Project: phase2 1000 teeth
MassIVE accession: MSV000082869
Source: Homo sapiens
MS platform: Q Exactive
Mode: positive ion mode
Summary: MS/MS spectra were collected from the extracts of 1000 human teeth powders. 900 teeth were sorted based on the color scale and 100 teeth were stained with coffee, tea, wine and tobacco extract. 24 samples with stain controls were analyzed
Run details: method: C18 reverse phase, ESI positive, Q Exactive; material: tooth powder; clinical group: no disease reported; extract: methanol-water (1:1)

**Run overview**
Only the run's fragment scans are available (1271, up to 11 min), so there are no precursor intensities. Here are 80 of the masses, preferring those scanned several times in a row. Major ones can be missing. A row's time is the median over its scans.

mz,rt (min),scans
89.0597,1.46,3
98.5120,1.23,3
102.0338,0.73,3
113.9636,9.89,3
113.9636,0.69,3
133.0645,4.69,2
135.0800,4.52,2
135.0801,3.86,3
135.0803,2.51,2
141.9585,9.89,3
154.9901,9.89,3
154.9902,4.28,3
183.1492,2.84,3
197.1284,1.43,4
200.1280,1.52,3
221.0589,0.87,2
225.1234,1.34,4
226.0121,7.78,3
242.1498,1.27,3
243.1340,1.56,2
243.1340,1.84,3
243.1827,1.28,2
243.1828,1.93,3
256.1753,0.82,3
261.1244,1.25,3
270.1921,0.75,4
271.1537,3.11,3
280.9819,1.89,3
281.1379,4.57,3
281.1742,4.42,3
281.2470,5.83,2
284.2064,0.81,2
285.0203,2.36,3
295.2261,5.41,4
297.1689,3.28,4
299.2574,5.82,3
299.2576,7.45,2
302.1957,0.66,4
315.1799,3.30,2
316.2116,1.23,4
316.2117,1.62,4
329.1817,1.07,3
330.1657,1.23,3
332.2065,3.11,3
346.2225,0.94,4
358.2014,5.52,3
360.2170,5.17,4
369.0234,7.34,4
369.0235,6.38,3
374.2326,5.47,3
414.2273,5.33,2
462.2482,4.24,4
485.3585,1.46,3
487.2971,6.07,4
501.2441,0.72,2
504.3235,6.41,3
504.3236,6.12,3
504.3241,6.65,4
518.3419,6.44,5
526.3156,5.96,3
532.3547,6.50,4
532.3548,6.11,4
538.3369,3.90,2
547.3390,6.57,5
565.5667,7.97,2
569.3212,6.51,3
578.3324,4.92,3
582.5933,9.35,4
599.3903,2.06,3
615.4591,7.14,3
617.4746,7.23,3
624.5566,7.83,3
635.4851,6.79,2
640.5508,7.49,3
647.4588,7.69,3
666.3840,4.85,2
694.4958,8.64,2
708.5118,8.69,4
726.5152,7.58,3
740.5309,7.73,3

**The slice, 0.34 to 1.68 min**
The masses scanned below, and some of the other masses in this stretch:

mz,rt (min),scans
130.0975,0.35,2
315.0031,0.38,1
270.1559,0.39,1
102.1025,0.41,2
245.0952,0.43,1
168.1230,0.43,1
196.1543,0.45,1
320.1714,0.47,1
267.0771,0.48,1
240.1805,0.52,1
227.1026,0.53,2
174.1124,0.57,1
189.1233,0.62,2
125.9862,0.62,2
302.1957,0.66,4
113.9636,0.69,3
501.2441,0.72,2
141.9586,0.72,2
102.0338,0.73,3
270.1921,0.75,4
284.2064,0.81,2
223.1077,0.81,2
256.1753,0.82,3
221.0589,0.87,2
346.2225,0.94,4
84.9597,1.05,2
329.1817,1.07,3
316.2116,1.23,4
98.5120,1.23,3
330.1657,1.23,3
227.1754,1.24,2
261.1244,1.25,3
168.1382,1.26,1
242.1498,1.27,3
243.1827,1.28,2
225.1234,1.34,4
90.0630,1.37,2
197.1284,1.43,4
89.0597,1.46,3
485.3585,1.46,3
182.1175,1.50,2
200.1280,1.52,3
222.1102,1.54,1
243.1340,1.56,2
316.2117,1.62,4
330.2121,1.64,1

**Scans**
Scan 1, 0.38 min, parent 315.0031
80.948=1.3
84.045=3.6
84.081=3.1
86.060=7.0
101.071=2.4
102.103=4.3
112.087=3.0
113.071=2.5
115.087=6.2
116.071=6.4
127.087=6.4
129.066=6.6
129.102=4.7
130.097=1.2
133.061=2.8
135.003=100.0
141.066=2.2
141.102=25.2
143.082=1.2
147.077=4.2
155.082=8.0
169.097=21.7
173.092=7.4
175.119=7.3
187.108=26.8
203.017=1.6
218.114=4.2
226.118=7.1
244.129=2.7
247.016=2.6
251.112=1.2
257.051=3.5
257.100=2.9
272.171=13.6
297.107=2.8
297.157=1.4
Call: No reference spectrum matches. No confident formula. By mass alone: 86.060 C4H8NO+.

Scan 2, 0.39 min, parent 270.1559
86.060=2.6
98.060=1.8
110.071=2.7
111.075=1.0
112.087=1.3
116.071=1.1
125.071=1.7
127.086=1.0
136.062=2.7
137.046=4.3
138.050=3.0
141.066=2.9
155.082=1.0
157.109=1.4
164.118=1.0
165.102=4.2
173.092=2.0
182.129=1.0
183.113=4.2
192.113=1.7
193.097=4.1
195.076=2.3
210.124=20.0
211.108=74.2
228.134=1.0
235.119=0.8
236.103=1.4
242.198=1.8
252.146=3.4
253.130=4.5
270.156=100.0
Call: C11H20N5O3+; most likely C11H19N5O3 as [M+H]+. No structure assigned.
Fragment ions: 137.046: C5H5N4O+; 165.102: C9H13N2O+; 183.113: C9H15N2O2+ (C2H5N3O lost); 193.097: C10H13N2O2+ (CH7N3O lost); 210.124: C10H16N3O2+ (CH4N2O lost); 211.108: C10H15N2O3+ (CH5N3 lost); 252.146: C11H18N5O2+ (H2O lost); 253.130: C11H17N4O3+ (NH3 lost); 270.156: precursor

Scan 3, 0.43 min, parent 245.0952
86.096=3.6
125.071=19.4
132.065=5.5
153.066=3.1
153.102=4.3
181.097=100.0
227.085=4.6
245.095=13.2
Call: Tentatively Cyclo(L-Pro-OMet), C[S+]([O-])CCC1NC(=O)C2CCCN2C1=O or a related isomer (C10H16N2O3S, [M+H]+).
Fragment ions: 125.071: C6H9N2O+; 132.065: C5H10NO3+; 153.102: C8H13N2O+ (C2H4O2S lost); 181.097: C9H13N2O2+ (CH4OS lost); 227.085: C10H15N2O2S+ (H2O lost); 245.095: precursor

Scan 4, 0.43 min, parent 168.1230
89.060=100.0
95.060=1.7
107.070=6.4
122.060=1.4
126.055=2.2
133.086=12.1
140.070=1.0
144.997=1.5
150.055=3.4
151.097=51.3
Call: [M+NH4]+ of C6H14O4, probably Triethylene glycol, OCCOCCOCCO.
Fragment ions: 89.060: C4H9O2+; 107.070: C4H11O3+ (C2H7NO lost); 133.086: C6H13O3+ (H2O + NH3 lost); 151.097: C6H15O4+ (NH3 lost)
Chance of each structure for C6H14O4 [M+NH4]+: Triethylene glycol, OCCOCCOCCO: 0.81; something else: 0.19

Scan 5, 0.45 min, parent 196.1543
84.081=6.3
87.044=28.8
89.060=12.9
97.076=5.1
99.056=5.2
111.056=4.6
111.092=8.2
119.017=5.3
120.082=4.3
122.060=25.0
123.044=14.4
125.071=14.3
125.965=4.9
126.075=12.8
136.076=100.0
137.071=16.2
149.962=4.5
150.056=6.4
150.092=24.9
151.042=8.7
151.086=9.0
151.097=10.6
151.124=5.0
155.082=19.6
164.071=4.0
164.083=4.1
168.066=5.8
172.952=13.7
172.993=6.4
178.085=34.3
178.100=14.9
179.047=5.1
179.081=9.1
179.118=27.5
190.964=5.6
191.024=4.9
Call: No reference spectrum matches. No confident formula. By mass alone: 111.092 C6H11N2+, 97.076 C5H9N2+.

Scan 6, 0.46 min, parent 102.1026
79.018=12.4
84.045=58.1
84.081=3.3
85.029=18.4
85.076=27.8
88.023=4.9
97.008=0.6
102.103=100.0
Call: C4H12N3+; most likely C4H11N3 as [M+H]+. No structure assigned.

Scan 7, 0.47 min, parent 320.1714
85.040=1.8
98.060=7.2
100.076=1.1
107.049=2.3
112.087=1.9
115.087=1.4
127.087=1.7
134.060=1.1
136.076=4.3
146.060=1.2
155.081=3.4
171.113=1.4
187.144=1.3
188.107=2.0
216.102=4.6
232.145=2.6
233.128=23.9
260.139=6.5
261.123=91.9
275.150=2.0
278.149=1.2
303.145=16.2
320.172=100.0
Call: Likely N=C(N)NCCCC1NC(=O)C(Cc2ccc(O)cc2)NC1=O or a close isomer (C15H21N5O3, [M+H]+).
Fragment ions: 98.060: C5H8NO+; 136.076: C8H10NO+; 216.102: C13H14NO2+; 233.128: C13H17N2O2+ (C2H5N3O lost); 260.139: C14H18N3O2+ (CH4N2O lost); 261.123: C14H17N2O3+ (CH5N3 lost); 303.145: C15H19N4O3+ (NH3 lost); 320.172: precursor

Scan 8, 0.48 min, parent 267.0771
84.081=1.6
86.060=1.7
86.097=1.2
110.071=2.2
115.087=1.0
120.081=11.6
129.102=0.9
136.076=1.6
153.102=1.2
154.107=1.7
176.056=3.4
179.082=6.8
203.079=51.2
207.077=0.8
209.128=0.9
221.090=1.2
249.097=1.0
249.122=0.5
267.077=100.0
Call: Comes out with scan 3, and the two masses fit one molecule, C10H16N2O3S, as [M+H]+ there and [M+Na]+ here. So this ion is probably C10H16N2NaO3S+.
Fragment ions: 120.081: C8H10N+; 179.082: C9H11N2O2+; 203.079: C9H12N2NaO2+ (CH4OS lost); 267.077: precursor

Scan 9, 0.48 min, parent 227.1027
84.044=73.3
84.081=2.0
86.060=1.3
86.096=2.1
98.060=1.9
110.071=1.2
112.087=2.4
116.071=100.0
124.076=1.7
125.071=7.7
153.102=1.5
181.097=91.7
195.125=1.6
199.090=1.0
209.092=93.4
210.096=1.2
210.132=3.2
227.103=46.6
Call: Tentatively PyroGlu-Pro, O=C1CCC(C(=O)N2CCCC2C(=O)O)N1 or a related isomer (C10H14N2O4, [M+H]+).
Fragment ions: 84.044: C4H6NO+; 116.071: C5H10NO2+; 125.071: C6H9N2O+; 181.097: C9H13N2O2+ (CH2O2 lost); 209.092: C10H13N2O3+ (H2O lost); 227.103: precursor

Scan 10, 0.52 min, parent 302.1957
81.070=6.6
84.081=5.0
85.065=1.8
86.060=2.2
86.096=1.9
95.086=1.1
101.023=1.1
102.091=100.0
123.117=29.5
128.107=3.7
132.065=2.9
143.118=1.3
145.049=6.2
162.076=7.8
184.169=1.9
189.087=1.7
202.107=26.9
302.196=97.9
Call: [M+H]+ of C15H27NO5; best candidate, uncertain: CC1(C)CC(OC(=O)CCC(=O)O)CC(C)(C)N1CCO.
Fragment ions: 81.070: C6H9+; 84.081: C5H10N+; 102.091: C5H12NO+; 123.117: C9H15+; 145.049: C6H9O4+; 162.076: C6H12NO4+; 202.107: C9H16NO4+; 302.196: precursor
Chance of each structure for C15H27NO5 [M+H]+: CC1(C)CC(OC(=O)CCC(=O)O)CC(C)(C)N1CCO: 0.54; CC1(C)CC(O)CC(C)(C)N1CCOC(=O)CCC(=O)O: 0.07; CCON1C(C)(C)CC(OC(=O)CCC(=O)O)CC1(C)C: 0.03; something else: 0.36

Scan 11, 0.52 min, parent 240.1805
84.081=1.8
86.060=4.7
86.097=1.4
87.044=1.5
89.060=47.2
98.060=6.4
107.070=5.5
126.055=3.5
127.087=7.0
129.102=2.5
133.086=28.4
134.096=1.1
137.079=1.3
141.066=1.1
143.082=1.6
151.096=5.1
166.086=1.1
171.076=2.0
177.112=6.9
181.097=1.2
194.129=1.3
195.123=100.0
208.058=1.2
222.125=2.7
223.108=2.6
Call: Tentatively 3,6,9,12-Tetraoxatetradecan-1-ol, CCOCCOCCOCCOCCO or a related isomer (C10H22O5, [M+NH4]+). Class: Organooxygen compounds.
Fragment ions: 89.060: C4H9O2+; 107.070: C4H11O3+; 151.096: C6H15O4+ (C4H11NO lost); 177.112: C8H17O4+; 195.123: C8H19O5+ (C2H7N lost)
Chance of each structure for C10H22O5 [M+NH4]+: 3,6,9,12-Tetraoxatetradecan-1-ol, CCOCCOCCOCCOCCO: 0.41; something else: 0.59

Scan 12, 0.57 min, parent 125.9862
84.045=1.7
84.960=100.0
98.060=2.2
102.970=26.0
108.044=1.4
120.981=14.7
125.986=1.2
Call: Reads as calcium adduct ion (CaC3H4NO2+).

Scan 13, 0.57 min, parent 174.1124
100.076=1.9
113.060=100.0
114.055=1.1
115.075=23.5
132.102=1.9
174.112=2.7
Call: Ion formula C8H16NO3+; adduct and structure open.
Fragment ions: 113.060: C6H9O2+ (C2H7NO lost); 115.075: C6H11O2+ (C2H5NO lost); 174.112: precursor

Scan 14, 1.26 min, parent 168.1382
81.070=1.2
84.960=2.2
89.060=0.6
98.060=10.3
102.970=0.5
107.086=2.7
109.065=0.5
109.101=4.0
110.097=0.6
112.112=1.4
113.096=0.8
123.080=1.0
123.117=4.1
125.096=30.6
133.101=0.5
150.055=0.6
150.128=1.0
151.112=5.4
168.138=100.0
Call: Ion formula C10H18NO+; adduct and structure open.
Fragment ions: 98.060: C5H8NO+ (C5H10 lost); 107.086: C8H11+ (C2H7NO lost); 109.101: C8H13+ (C2H5NO lost); 112.112: C7H14N+ (C3H4O lost); 123.117: C9H15+ (CH3NO lost); 125.096: C8H13O+ (C2H5N lost); 151.112: C10H15O+ (NH3 lost); 168.138: precursor

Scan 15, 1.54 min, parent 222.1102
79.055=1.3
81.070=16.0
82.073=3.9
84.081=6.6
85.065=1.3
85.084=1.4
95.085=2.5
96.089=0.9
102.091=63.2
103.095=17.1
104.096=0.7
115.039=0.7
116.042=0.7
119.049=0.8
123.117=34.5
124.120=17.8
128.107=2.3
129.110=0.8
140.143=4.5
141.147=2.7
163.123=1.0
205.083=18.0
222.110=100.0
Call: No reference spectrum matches. Ranked ion formulas (unconfirmed): C10H17NNaO3+ 0.13; C10H15F3NO+ 0.09. Neutral losses: NH3 to 205.083. By mass alone: 123.117 C9H15+, 102.091 C5H12NO+, 84.081 C5H10N+, 81.070 C6H9+.

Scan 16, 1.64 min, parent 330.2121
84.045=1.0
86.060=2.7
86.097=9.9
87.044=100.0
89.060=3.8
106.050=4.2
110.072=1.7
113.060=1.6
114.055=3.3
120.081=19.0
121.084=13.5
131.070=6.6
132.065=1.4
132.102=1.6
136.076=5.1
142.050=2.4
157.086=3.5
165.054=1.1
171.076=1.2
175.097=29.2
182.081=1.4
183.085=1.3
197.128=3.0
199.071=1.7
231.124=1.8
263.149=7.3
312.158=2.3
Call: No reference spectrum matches. No confident formula. By mass alone: 120.081 C8H10N+, 87.044 C4H7O2+, 86.097 C5H12N+. Possible markers: 120.081 (phenylalanine immonium).

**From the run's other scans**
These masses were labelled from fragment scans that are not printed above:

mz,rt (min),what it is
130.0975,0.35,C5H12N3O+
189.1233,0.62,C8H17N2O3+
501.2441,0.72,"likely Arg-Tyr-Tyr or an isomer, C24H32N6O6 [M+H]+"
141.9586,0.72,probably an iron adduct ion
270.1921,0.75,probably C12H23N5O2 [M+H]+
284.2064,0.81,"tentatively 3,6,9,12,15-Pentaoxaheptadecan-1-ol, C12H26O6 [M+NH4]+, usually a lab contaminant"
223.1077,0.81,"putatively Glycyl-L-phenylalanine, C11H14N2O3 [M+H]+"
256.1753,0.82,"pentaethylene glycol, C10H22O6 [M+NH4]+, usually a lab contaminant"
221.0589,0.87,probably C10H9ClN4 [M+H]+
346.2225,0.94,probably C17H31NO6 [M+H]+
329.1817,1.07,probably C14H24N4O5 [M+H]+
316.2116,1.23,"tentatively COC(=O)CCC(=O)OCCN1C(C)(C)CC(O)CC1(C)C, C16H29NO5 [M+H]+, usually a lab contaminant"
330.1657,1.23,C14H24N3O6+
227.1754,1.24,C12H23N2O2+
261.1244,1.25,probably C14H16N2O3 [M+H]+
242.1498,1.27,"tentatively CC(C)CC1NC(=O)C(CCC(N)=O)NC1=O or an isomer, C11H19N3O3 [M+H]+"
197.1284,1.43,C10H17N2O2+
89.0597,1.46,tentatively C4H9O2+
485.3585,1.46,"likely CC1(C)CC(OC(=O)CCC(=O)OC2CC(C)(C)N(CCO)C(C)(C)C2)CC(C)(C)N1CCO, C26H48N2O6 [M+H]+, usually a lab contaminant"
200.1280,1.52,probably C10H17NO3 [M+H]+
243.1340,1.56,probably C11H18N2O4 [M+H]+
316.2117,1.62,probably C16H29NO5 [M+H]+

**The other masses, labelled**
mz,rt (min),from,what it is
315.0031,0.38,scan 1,unlabelled
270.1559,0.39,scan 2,probably C11H19N5O3 [M+H]+
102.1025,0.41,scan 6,probably C4H11N3 [M+H]+
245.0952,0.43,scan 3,"tentatively Cyclo(L-Pro-OMet) or an isomer, C10H16N2O3S [M+H]+"
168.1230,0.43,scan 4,"likely Triethylene glycol, C6H14O4 [M+NH4]+, usually a lab contaminant"
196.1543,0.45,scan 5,unlabelled
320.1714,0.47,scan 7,"likely N=C(N)NCCCC1NC(=O)C(Cc2ccc(O)cc2)NC1=O or an isomer, C15H21N5O3 [M+H]+"
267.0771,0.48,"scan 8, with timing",probably [M+Na]+ of the molecule that gives 245.0952 (tentatively Cyclo(L-Pro-OMet) or an isomer)
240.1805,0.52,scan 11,"tentatively 3,6,9,12-Tetraoxatetradecan-1-ol or an isomer, C10H22O5 [M+NH4]+, usually a lab contaminant"
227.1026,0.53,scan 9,"tentatively PyroGlu-Pro or an isomer, C10H14N2O4 [M+H]+"
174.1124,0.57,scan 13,C8H16NO3+
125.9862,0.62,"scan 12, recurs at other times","probably a calcium adduct ion (perhaps background, or a peak's tail)"
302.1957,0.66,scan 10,"tentatively CC1(C)CC(OC(=O)CCC(=O)O)CC(C)(C)N1CCO, C15H27NO5 [M+H]+, usually a lab contaminant"
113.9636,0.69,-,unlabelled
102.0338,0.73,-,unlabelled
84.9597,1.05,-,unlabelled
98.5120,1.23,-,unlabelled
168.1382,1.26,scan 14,C10H18NO+
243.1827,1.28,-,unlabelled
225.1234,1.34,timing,probably [M+H-NH3]+ of the molecule that gives 242.1498 (tentatively CC(C)CC1NC(=O)C(CCC(N)=O)NC1=O or an isomer)
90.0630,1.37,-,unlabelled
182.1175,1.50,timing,probably [M+H-H2O]+ of the molecule that gives 200.1280 (C10H17NO3)
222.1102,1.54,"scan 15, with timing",probably [M+Na]+ of the molecule that gives 200.1280 (C10H17NO3)
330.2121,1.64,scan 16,unlabelled

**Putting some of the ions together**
- At 0.43 min, 2 masses probably come from one molecule, tentatively Cyclo(L-Pro-OMet) or an isomer (C10H16N2O3S): 245.0952 [M+H]+ and 267.0771 [M+Na]+.
- At 1.27 min, 2 masses probably come from one molecule, tentatively CC(C)CC1NC(=O)C(CCC(N)=O)NC1=O or an isomer (C11H19N3O3): 242.1498 [M+H]+ and 225.1234 [M+H-NH3]+.
- At 1.52 min, 3 masses probably come from one molecule, C10H17NO3: 200.1280 [M+H]+, 222.1102 [M+Na]+ and 182.1175 [M+H-H2O]+.